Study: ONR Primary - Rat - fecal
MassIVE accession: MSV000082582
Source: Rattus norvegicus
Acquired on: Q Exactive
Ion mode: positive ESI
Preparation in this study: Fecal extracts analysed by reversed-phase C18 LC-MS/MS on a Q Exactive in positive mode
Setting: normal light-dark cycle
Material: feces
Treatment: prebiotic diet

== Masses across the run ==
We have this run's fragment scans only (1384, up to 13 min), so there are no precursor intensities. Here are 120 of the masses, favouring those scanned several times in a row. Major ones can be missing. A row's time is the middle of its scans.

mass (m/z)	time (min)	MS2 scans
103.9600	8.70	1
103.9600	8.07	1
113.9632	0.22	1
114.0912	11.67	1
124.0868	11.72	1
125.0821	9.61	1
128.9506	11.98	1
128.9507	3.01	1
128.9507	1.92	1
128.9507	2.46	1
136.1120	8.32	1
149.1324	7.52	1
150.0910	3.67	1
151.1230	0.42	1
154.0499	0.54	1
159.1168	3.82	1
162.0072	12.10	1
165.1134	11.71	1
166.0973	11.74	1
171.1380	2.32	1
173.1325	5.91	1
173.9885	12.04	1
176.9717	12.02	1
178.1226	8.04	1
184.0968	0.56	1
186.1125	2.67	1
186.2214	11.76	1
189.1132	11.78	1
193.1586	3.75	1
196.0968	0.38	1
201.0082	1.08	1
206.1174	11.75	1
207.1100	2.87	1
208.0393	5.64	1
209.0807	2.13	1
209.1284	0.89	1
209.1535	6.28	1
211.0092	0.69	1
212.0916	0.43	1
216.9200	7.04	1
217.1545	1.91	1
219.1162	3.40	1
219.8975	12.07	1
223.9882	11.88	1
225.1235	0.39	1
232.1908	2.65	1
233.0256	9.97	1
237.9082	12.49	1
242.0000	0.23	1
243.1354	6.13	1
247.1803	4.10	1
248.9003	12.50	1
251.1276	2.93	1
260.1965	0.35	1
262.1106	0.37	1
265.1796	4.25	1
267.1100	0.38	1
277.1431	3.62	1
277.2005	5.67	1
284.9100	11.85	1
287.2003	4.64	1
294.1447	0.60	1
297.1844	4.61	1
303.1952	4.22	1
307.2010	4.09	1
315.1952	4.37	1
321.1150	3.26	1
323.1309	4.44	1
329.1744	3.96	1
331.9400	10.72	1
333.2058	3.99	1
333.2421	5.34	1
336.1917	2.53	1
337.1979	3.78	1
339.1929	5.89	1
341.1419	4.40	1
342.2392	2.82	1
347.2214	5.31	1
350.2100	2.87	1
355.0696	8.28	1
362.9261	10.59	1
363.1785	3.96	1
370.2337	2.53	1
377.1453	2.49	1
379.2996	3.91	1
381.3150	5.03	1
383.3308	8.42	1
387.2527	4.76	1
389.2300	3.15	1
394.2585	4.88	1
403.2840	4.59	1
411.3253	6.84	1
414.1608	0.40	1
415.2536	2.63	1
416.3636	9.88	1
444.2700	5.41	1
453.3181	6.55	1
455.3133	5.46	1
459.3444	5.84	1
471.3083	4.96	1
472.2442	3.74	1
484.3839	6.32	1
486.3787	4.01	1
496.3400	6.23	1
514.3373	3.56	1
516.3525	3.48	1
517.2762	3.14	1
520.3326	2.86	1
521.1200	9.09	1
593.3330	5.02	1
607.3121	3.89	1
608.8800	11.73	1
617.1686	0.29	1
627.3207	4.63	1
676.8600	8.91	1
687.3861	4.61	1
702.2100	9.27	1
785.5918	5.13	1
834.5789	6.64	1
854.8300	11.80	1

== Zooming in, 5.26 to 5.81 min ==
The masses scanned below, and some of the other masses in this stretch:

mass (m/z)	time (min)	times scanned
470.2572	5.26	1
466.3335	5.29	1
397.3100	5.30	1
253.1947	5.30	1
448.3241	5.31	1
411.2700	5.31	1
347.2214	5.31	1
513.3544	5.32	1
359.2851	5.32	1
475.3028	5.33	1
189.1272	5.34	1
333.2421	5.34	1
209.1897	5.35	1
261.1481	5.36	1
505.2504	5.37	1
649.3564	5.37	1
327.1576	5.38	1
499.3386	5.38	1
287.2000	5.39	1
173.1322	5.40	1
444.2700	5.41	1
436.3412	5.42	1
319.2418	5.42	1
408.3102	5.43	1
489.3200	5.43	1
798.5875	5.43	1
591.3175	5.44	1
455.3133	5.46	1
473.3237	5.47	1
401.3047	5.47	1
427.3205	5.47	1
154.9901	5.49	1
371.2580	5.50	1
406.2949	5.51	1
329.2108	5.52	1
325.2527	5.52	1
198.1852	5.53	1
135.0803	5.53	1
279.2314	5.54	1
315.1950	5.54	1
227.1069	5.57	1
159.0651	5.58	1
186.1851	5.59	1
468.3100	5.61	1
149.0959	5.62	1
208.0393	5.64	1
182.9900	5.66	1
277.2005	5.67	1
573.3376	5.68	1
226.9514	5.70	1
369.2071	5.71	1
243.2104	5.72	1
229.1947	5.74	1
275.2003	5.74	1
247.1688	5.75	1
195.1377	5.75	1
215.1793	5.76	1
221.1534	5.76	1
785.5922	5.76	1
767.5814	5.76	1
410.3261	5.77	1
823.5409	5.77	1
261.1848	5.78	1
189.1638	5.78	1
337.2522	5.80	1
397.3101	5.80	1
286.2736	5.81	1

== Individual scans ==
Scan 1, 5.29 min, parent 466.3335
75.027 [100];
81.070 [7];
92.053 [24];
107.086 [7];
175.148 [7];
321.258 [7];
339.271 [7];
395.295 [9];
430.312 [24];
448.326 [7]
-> [M+H]+ of C27H47NO3S; a weak lead is CSCCNC(=O)CCC(C)C1CCC2C3C(O)CC4CC(O)CCC4(C)C3CCC12C or something close to it. Likely class: Steroids and steroid derivatives.
Ranked candidates for C27H47NO3S [M+H]+: CSCCNC(=O)CCC(C)C1CCC2C3C(O)CC4CC(O)CCC4(C)C3CCC12C 0.19; CSCCNC(=O)CCC(C)C1CCC2C3CCC4CC(O)CCC4(C)C3CC(O)C12C 0.08; CSCCNC(=O)CCC(C)C1CCC2C3CC(O)C4CC(O)CCC4(C)C3CCC12C (in silico) 0.05; other 0.68
Fragment ions: 448.326 C27H46NO2S+ loss of H2O; 339.271 C21H39OS+ loss of C6H9NO2; 321.258 C24H33+; 175.148 C13H19+; 107.086 C8H11+; 92.053 C3H10NS+; 81.070 C6H9+; 75.027 C3H7S+

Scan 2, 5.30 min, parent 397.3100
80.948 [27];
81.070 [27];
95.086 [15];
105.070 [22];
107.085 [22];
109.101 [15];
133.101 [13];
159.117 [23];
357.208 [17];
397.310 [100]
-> The ion is C27H41O2+. Likely class: Steroids and steroid derivatives.
Fragment ions: 397.310 C27H41O2+ (precursor); 159.117 C12H15+; 133.101 C10H13+; 109.101 C8H13+; 107.085 C8H11+; 105.070 C8H9+; 95.086 C7H11+; 81.070 C6H9+

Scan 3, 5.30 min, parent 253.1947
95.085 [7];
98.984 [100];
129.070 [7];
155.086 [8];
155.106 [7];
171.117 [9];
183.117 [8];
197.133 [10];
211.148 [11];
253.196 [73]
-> The ion is C19H25+. This scan alone may not settle the call. Some main peaks are unassigned, so the spectrum may be mixed.

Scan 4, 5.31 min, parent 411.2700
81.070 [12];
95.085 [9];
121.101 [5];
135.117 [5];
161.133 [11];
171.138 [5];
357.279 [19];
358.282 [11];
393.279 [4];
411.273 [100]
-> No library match. No confident formula. Low-mass fragments fit 161.133 C12H17+, 135.117 C10H15+, 121.101 C9H13+, 95.085 C7H11+, 81.070 C6H9+.

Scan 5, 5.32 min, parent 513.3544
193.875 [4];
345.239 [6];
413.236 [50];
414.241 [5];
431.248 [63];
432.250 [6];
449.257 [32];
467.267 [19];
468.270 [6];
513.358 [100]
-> Best ion formula, uncertain: C30H50NaO5+. This scan alone may not settle the call. Some main peaks are unassigned, so the spectrum may be mixed.

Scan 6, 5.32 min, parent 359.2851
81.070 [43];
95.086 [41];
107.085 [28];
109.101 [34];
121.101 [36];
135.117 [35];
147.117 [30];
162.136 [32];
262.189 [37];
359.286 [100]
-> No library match. No confident formula. Low-mass fragments fit 147.117 C11H15+, 135.117 C10H15+, 121.101 C9H13+, 109.101 C8H13+, 107.085 C8H11+, 95.086 C7H11+, 81.070 C6H9+.

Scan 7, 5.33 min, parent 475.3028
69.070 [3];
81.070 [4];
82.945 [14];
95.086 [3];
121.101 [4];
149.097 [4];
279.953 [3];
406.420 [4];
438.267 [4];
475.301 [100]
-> Best ion formula, uncertain: C26H44NaO6+. This ion alone may not settle the call.

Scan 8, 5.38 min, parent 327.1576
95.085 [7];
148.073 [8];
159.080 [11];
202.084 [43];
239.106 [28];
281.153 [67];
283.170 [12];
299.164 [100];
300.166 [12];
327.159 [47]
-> The ion is C20H23O4+.
Ranked candidates for C20H22O4 [M+H]+: triptonolide, CC(C)c1ccc2c(c1O)C(=O)CC1C3=C(CCC21C)C(=O)OC3 0.23; CC(C)C1=CC2=CC3OC(=O)C4(C)CCC=C(C2=C(O)C1=O)C34C 0.11; CC(C)c1cc2c(cc1O)C1(C)CCCC3(C)C(=O)OC(=C31)C2=O 0.09; Triptoquinonide, CC(C)C1=CC(=O)C2=C(CCC3C4=C(CCC23C)C(=O)OC4)C1=O 0.05; other 0.52
Fragment ions: 327.159 C20H23O4+ (precursor); 299.164 C19H23O3+ loss of CO; 283.170 C19H23O2+ loss of CO2; 281.153 C19H21O2+ loss of CH2O2; 159.080 C11H11O+ loss of C9H12O3; 95.085 C7H11+

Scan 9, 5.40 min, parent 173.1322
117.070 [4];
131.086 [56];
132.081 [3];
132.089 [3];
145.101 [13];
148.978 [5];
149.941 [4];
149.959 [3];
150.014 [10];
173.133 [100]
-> The ion is C13H17+.
Fragment ions: 173.133 C13H17+ (precursor); 145.101 C11H13+ loss of C2H4; 131.086 C10H11+ loss of C3H6; 117.070 C9H9+ loss of C4H8

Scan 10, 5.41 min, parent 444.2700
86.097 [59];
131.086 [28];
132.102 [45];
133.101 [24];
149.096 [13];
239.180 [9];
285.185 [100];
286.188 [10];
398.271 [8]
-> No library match. Formula candidates: C21H38N3O7+, score 0.43. Low-mass fragments fit 133.101 C10H13+, 132.102 C6H14NO2+, 131.086 C10H11+, 86.097 C5H12N+. Often a marker: 86.097 (leucine or isoleucine immonium); isomers are possible.

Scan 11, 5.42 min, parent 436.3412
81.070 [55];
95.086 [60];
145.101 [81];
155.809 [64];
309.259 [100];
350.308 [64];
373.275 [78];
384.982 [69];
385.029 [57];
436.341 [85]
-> [M+NH4]+ of C26H42O4; best candidate, uncertain: Maxacalcitol, C=C1C(=CC=C2CCCC3(C)C2CCC3C(C)OCCC(C)(C)O)CC(O)CC1O. Likely class: Steroids and steroid derivatives.
Ranked candidates for C26H42O4 [M+NH4]+: Maxacalcitol, C=C1C(=CC=C2CCCC3(C)C2CCC3C(C)OCCC(C)(C)O)CC(O)CC1O 0.56; CC(=O)OC1CC2C(CC=C3CC(O)CCC32C)C2CCC(C(C)CCCO)C12C 0.05; COC(=O)CCC(C)C1CCC2C3CCC4CC(O)CCC4(C)C3=CC(OC)C12C 0.05; other 0.34
Fragment ions: 436.341 C26H46NO4+ (precursor); 373.275 C24H37O3+; 309.259 C23H33+; 145.101 C11H13+; 95.086 C7H11+; 81.070 C6H9+

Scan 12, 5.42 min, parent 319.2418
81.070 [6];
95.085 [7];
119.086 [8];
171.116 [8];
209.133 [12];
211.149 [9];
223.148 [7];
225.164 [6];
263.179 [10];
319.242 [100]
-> The ion is C24H31+.
Fragment ions: 319.242 C24H31+ (precursor); 263.179 C20H23+ loss of C4H8; 225.164 C17H21+ loss of C7H10; 223.148 C17H19+ loss of C7H12; 211.149 C16H19+ loss of C8H12; 209.133 C16H17+ loss of C8H14; 171.116 C13H15+ loss of C11H16; 119.086 C9H11+; 95.085 C7H11+; 81.070 C6H9+

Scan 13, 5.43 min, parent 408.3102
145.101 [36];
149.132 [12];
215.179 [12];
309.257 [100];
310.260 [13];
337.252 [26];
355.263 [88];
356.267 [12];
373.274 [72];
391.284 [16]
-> Formula C24H38O4, ion [M+NH4]+. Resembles 12-Ketolithocholic acid (CC(CCC(=O)O)C1CCC2C3CCC4CC(O)CCC4(C)C3CC(=O)C12C) but not peak for peak; possibly an isomer. (Steroids and steroid derivatives).
Fragment ions: 391.284 C24H39O4+ loss of NH3; 373.274 C24H37O3+ loss of H2O + NH3; 355.263 C24H35O2+ loss of 2 H2O + NH3; 337.252 C24H33O+; 309.257 C23H33+

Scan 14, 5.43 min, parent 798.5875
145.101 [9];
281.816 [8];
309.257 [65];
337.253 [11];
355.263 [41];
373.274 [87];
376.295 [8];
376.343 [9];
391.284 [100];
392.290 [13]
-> Elutes with scan 13, and the two masses fit one molecule, C24H38O4, as [M+NH4]+ there and [2M+NH4]+ here. Likely 12-Ketolithocholic acid, CC(CCC(=O)O)C1CCC2C3CCC4CC(O)CCC4(C)C3CC(=O)C12C or a close isomer (C24H38O4, [2M+NH4]+). Likely class: Steroids and steroid derivatives. This ion alone may not settle the call.
Fragment ions: 391.284 C24H39O4+; 376.343 C21H46NO4+; 373.274 C24H37O3+; 355.263 C24H35O2+; 337.253 C24H33O+; 309.257 C23H33+; 145.101 C11H13+

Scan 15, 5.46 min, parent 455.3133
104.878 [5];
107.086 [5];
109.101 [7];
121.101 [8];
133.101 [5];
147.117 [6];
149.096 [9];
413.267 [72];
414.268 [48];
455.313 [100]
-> Best ion formula, uncertain: C27H44NaO4+. This scan alone may not settle the call.
Ranked candidates for C27H44O4 [M+Na]+: Calcitetrol, C=C1C(=CC=C2CCCC3(C)C2CCC3C(C)CCC(O)C(C)(C)O)CC(O)CC1O 0.21; other 0.79
Fragment ions: 455.313 C27H44NaO4+ (precursor); 413.267 C24H38NaO4+ loss of C3H6; 149.096 C10H13O+; 147.117 C11H15+; 133.101 C10H13+; 121.101 C9H13+; 109.101 C8H13+; 107.086 C8H11+

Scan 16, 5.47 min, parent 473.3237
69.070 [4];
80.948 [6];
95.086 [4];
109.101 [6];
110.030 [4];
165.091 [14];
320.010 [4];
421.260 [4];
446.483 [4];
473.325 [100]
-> [M+Na]+ of C27H46O5; best candidate, uncertain: trihydroxycholestanoic acid, CC(CCCC(C)C1CCC2C3C(O)CC4CC(O)CCC4(C)C3CC(O)C12C)C(=O)O. This ion alone may not settle the call.
Fragment ions: 473.325 C27H46NaO5+ (precursor); 165.091 C10H13O2+; 109.101 C8H13+; 95.086 C7H11+; 69.070 C5H9+

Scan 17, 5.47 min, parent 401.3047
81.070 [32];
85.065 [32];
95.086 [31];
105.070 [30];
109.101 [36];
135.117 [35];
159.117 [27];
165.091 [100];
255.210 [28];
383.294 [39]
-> The ion is C26H41O3+.
Fragment ions: 383.294 C26H39O2+ loss of H2O; 255.210 C19H27+ loss of C7H14O3; 165.091 C10H13O2+; 159.117 C12H15+; 135.117 C10H15+; 109.101 C8H13+; 105.070 C8H9+; 95.086 C7H11+; 85.065 C5H9O+; 81.070 C6H9+

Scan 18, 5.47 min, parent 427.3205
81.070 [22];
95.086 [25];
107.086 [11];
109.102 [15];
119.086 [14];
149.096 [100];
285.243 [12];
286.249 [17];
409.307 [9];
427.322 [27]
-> The ion is C28H43O3+.
Fragment ions: 427.322 C28H43O3+ (precursor); 285.243 C17H33O3+ loss of C11H10; 149.096 C10H13O+; 119.086 C9H11+; 109.102 C8H13+; 107.086 C8H11+; 95.086 C7H11+; 81.070 C6H9+

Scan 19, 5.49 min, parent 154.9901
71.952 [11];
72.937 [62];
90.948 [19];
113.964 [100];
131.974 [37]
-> Likely inorganic or metal-containing ion.

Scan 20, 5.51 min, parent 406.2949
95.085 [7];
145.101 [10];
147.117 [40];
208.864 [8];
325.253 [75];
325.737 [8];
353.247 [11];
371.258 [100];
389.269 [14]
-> The ion is C24H40NO4+. Likely class: Steroids and steroid derivatives.
Fragment ions: 389.269 C24H37O4+ loss of NH3; 371.258 C24H35O3+ loss of H2O + NH3; 353.247 C24H33O2+ loss of 2 H2O + NH3; 325.253 C23H33O+; 147.117 C11H15+; 145.101 C11H13+; 95.085 C7H11+

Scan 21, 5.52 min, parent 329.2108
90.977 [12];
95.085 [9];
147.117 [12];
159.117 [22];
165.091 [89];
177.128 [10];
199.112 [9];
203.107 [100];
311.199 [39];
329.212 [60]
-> The ion is C21H29O3+.
Ranked candidates for C21H30O4 [M+H-H2O]+: 7'-carboxy-alpha-tocotrienol, CC(=CCCC1(C)CCc2c(C)c(O)c(C)c(C)c2O1)CCC(=O)O 0.24; CCOC(=O)C(C)=CCCC1(C)CCc2c(C)c(O)c(C)c(C)c2O1 0.07; other 0.69
Fragment ions: 329.212 C21H29O3+ (precursor); 203.107 C13H15O2+ loss of C8H14O; 199.112 C14H15O+ loss of C7H14O2; 177.128 C12H17O+ loss of C9H12O2; 165.091 C10H13O2+ loss of C11H16O; 159.117 C12H15+ loss of C9H14O3; 147.117 C11H15+ loss of C10H14O3; 95.085 C7H11+

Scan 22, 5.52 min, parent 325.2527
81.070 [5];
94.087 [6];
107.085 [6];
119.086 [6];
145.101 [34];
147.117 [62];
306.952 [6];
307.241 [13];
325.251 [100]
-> Best ion formula, uncertain: C23H33O+.
Fragment ions: 325.251 C23H33O+ (precursor); 307.241 C23H31+ loss of H2O; 147.117 C11H15+ loss of C12H18O; 145.101 C11H13+ loss of C12H20O; 119.086 C9H11+; 107.085 C8H11+; 81.070 C6H9+

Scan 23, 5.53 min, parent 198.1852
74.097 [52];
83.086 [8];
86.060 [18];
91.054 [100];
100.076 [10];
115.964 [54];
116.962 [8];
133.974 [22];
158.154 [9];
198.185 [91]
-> Best ion formula, uncertain: C12H24NO+.
Fragment ions: 198.185 C12H24NO+ (precursor); 158.154 C9H20NO+ loss of C3H4; 100.076 C5H10NO+ loss of C7H14; 91.054 C7H7+; 86.060 C4H8NO+ loss of C8H16; 83.086 C6H11+ loss of C6H13NO; 74.097 C4H12N+ loss of C8H12O

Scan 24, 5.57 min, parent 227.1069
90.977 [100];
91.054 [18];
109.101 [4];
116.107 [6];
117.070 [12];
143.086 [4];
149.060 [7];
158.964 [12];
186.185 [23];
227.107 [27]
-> The ion is C15H15O2+. Some main peaks are unassigned, so the spectrum may be mixed.

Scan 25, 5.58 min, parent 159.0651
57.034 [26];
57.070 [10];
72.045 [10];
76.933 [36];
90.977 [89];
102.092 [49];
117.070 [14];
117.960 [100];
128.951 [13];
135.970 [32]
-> Likely inorganic or metal-containing ion. This scan alone may not settle the call.

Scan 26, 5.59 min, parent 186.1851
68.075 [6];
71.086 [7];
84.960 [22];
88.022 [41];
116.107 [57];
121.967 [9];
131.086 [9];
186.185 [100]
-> The ion is C11H24NO+. This scan alone may not settle the call.

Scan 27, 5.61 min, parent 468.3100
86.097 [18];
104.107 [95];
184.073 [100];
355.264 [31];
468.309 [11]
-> Lipid: LPC 14:0 (C22H46NO7P, [M+H]+).
Fragment ions: 468.309 C22H47NO7P+ (precursor); 184.073 C5H15NO4P+; 104.107 C5H14NO+; 86.097 C5H12N+

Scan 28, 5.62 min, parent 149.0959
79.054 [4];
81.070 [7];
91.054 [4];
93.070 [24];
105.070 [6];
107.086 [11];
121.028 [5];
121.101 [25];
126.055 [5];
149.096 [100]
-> The ion is C10H13O+.
Ranked candidates for C10H12O [M+H]+: Mesitaldehyde, Cc1cc(C)c(C=O)c(C)c1 0.09; Cuminaldehyde, CC(C)c1ccc(C=O)cc1 0.03; 2,4,5-trimethylbenzaldehyde, Cc1cc(C)c(C=O)cc1C 0.03; other 0.85
Fragment ions: 149.096 C10H13O+ (precursor); 121.101 C9H13+ loss of CO; 107.086 C8H11+ loss of C2H2O; 105.070 C8H9+ loss of C2H4O; 93.070 C7H9+ loss of C3H4O; 91.054 C7H7+ loss of C3H6O; 81.070 C6H9+ loss of C4H4O; 79.054 C6H7+ loss of C4H6O

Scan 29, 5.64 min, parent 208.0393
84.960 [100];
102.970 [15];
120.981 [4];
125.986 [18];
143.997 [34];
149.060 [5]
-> Likely calcium adduct ion: CaC7H10N3O2+.

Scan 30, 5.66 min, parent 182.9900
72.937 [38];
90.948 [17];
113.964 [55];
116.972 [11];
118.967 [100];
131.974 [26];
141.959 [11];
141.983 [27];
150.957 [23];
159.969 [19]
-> Likely inorganic or metal-containing ion.

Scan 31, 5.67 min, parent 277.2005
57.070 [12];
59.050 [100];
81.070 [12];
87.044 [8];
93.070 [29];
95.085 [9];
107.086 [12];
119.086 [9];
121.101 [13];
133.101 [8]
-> Best ion formula, uncertain: C14H29O5+.
Fragment ions: 133.101 C10H13+; 121.101 C9H13+; 119.086 C9H11+; 107.086 C8H11+; 95.085 C7H11+; 93.070 C7H9+; 87.044 C4H7O2+ loss of C10H22O3; 81.070 C6H9+; 59.050 C3H7O+; 57.070 C4H9+

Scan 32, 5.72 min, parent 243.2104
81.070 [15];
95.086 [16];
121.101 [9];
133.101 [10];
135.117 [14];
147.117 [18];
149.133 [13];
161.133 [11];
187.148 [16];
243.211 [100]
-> The ion is C18H27+.
Fragment ions: 243.211 C18H27+ (precursor); 187.148 C14H19+ loss of C4H8; 161.133 C12H17+ loss of C6H10; 149.133 C11H17+ loss of C7H10; 147.117 C11H15+ loss of C7H12; 135.117 C10H15+ loss of C8H12; 133.101 C10H13+ loss of C8H14; 121.101 C9H13+ loss of C9H14; 95.086 C7H11+ loss of C11H16; 81.070 C6H9+ loss of C12H18

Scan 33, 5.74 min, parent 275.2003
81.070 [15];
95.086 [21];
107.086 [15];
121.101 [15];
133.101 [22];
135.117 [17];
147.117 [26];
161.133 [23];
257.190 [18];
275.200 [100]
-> The ion is C18H27O2+. Likely class: Fatty Acyls.
Fragment ions: 275.200 C18H27O2+ (precursor); 257.190 C18H25O+ loss of H2O; 161.133 C12H17+ loss of C6H10O2; 147.117 C11H15+ loss of C7H12O2; 135.117 C10H15+ loss of C8H12O2; 133.101 C10H13+ loss of C8H14O2; 121.101 C9H13+ loss of C9H14O2; 107.086 C8H11+ loss of C10H16O2; 95.086 C7H11+ loss of C11H16O2; 81.070 C6H9+ loss of C12H18O2

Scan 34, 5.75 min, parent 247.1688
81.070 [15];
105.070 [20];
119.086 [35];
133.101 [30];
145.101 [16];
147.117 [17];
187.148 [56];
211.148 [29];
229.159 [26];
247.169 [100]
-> The ion is C16H23O2+.
Fragment ions: 247.169 C16H23O2+ (precursor); 229.159 C16H21O+ loss of H2O; 211.148 C16H19+ loss of 2 H2O; 187.148 C14H19+ loss of C2H4O2; 147.117 C11H15+ loss of C5H8O2; 145.101 C11H13+ loss of C5H10O2; 133.101 C10H13+ loss of C6H10O2; 119.086 C9H11+ loss of C7H12O2; 105.070 C8H9+ loss of C8H14O2; 81.070 C6H9+ loss of C10H14O2

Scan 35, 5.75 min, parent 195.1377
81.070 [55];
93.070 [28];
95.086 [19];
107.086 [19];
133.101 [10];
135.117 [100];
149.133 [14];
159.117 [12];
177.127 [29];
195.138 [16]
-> C12H19O2+; most likely C12H18O2 as [M+H]+. No structure assigned. Likely class: Lactones.
Fragment ions: 195.138 C12H19O2+ (precursor); 177.127 C12H17O+ loss of H2O; 159.117 C12H15+ loss of 2 H2O; 149.133 C11H17+ loss of CH2O2; 135.117 C10H15+ loss of C2H4O2; 133.101 C10H13+ loss of C2H6O2; 107.086 C8H11+ loss of C4H8O2; 95.086 C7H11+ loss of C5H8O2; 93.070 C7H9+ loss of C5H10O2; 81.070 C6H9+ loss of C6H10O2

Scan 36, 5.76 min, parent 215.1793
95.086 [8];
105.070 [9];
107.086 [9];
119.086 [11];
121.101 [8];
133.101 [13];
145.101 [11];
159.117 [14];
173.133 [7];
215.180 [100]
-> The ion is C16H23+.
Fragment ions: 215.180 C16H23+ (precursor); 173.133 C13H17+ loss of C3H6; 159.117 C12H15+ loss of C4H8; 145.101 C11H13+ loss of C5H10; 133.101 C10H13+ loss of C6H10; 121.101 C9H13+ loss of C7H10; 119.086 C9H11+ loss of C7H12; 107.086 C8H11+ loss of C8H12; 105.070 C8H9+ loss of C8H14; 95.086 C7H11+ loss of C9H12

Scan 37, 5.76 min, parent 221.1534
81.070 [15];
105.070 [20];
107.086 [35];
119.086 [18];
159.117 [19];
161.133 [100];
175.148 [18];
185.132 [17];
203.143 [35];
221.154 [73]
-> C14H21O2+; most likely C14H20O2 as [M+H]+. No structure assigned.
Fragment ions: 221.154 C14H21O2+ (precursor); 203.143 C14H19O+ loss of H2O; 185.132 C14H17+ loss of 2 H2O; 175.148 C13H19+ loss of CH2O2; 161.133 C12H17+ loss of C2H4O2; 159.117 C12H15+ loss of C2H6O2; 119.086 C9H11+ loss of C5H10O2; 107.086 C8H11+ loss of C6H10O2; 105.070 C8H9+ loss of C6H12O2; 81.070 C6H9+ loss of C8H12O2

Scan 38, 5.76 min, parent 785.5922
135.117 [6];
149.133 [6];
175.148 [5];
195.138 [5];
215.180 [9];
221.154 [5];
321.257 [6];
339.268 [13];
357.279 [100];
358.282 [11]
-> The ion is C48H81O8+. Likely class: Steroids and steroid derivatives.
Fragment ions: 357.279 C24H37O2+; 339.268 C24H35O+; 321.257 C24H33+; 221.154 C14H21O2+; 215.180 C16H23+; 195.138 C12H19O2+; 175.148 C13H19+; 149.133 C11H17+; 135.117 C10H15+

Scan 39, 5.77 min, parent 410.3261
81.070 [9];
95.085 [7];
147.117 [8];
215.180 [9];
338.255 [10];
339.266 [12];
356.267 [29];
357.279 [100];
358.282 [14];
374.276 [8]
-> C24H40O4, [M+NH4]+: Deoxycholic acid or an isomer (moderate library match). CC(CCC(=O)O)C1CCC2C3CCC4CC(O)CCC4(C)C3CC(O)C12C The isomer ChenoDeoxyCholic acid (CC(CCC(=O)O)C1CCC2C3C(O)CC4CC(O)CCC4(C)C3CCC12C) fits about as well. (Lipids and lipid-like molecules > Steroids and steroid derivatives).
Fragment ions: 357.279 C24H37O2+ loss of 2 H2O + NH3; 215.180 C16H23+; 147.117 C11H15+; 95.085 C7H11+; 81.070 C6H9+

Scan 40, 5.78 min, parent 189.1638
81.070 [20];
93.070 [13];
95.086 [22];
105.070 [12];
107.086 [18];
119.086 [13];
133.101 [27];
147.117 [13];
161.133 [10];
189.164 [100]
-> The ion is C14H21+.
Fragment ions: 189.164 C14H21+ (precursor); 161.133 C12H17+ loss of C2H4; 147.117 C11H15+ loss of C3H6; 133.101 C10H13+ loss of C4H8; 119.086 C9H11+ loss of C5H10; 107.086 C8H11+ loss of C6H10; 105.070 C8H9+ loss of C6H12; 95.086 C7H11+ loss of C7H10; 93.070 C7H9+ loss of C7H12; 81.070 C6H9+ loss of C8H12

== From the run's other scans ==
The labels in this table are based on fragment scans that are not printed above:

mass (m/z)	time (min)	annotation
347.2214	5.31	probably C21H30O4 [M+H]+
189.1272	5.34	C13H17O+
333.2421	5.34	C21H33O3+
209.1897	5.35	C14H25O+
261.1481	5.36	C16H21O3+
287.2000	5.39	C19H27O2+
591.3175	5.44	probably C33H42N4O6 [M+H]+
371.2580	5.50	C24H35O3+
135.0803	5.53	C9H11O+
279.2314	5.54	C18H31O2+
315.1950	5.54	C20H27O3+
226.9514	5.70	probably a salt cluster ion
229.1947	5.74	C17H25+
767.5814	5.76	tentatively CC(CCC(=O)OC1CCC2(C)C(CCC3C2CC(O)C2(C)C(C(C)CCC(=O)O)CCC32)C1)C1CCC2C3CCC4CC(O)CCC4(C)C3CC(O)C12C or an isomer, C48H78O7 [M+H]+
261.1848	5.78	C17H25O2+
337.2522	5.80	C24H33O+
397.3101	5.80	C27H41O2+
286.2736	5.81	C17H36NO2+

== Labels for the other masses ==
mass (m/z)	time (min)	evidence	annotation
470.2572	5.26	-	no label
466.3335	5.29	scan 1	tentatively CSCCNC(=O)CCC(C)C1CCC2C3C(O)CC4CC(O)CCC4(C)C3CCC12C or an isomer, C27H47NO3S [M+H]+
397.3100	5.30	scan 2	C27H41O2+
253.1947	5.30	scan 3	probably C19H25+ (the spectrum may be mixed)
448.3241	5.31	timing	probably [M+H-H2O]+ of the molecule that gives 466.3335 (C27H47NO3S)
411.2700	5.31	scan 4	no label
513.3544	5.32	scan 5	tentatively C30H50NaO5+ (the spectrum may be mixed)
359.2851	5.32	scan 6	no label
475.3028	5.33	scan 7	tentatively C26H44NaO6+
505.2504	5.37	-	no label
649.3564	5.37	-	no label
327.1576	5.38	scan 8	C20H23O4+
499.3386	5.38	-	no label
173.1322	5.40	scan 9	C13H17+
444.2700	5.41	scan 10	no label
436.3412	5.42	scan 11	tentatively Maxacalcitol, C26H42O4 [M+NH4]+
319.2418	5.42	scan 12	C24H31+
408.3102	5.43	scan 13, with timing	probably [M+NH4]+ of the molecule that gives 798.5875 (likely 12-Ketolithocholic acid or an isomer)
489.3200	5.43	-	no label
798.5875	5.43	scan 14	likely 12-Ketolithocholic acid or an isomer, C24H38O4 [2M+NH4]+
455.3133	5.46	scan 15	tentatively C27H44NaO4+
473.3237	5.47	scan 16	tentatively trihydroxycholestanoic acid, C27H46O5 [M+Na]+
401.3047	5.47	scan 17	C26H41O3+
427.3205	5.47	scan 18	C28H43O3+
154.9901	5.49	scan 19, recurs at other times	probably an inorganic or metal-containing ion (perhaps background, or a peak's tail)
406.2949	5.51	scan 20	C24H40NO4+
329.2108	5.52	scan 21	C21H29O3+
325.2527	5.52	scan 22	tentatively C23H33O+
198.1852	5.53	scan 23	tentatively C12H24NO+
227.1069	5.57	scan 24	probably C15H15O2+ (the spectrum may be mixed)
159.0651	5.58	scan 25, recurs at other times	probably an inorganic or metal-containing ion (perhaps background, or a peak's tail)
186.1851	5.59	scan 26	probably C11H24NO+
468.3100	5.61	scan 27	LPC 14:0, C22H46NO7P [M+H]+
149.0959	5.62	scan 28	C10H13O+
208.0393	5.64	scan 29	probably a calcium adduct ion
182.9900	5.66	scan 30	probably an inorganic or metal-containing ion
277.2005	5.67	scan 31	tentatively C14H29O5+
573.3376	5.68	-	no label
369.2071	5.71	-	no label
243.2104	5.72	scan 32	C18H27+
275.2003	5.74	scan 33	C18H27O2+
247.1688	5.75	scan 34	C16H23O2+
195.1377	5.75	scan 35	probably C12H18O2 [M+H]+
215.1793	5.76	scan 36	C16H23+
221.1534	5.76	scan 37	probably C14H20O2 [M+H]+
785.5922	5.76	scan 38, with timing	probably [2M+H]+ of the molecule that gives 410.3261 (tentatively Deoxycholic acid or an isomer)
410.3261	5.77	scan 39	tentatively Deoxycholic acid or an isomer, C24H40O4 [M+NH4]+
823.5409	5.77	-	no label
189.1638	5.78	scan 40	C14H21+

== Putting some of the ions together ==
- At 5.29 min, 2 masses probably come from one molecule, tentatively CSCCNC(=O)CCC(C)C1CCC2C3C(O)CC4CC(O)CCC4(C)C3CCC12C or an isomer (C27H47NO3S): 466.3335 [M+H]+ and 448.3241 [M+H-H2O]+.
- At 5.43 min, 2 masses probably come from one molecule, likely 12-Ketolithocholic acid or an isomer (C24H38O4): 798.5875 [2M+NH4]+ and 408.3102 [M+NH4]+.
- At 5.77 min, 2 masses probably come from one molecule, tentatively Deoxycholic acid or an isomer (C24H40O4): 410.3261 [M+NH4]+ and 785.5922 [2M+H]+.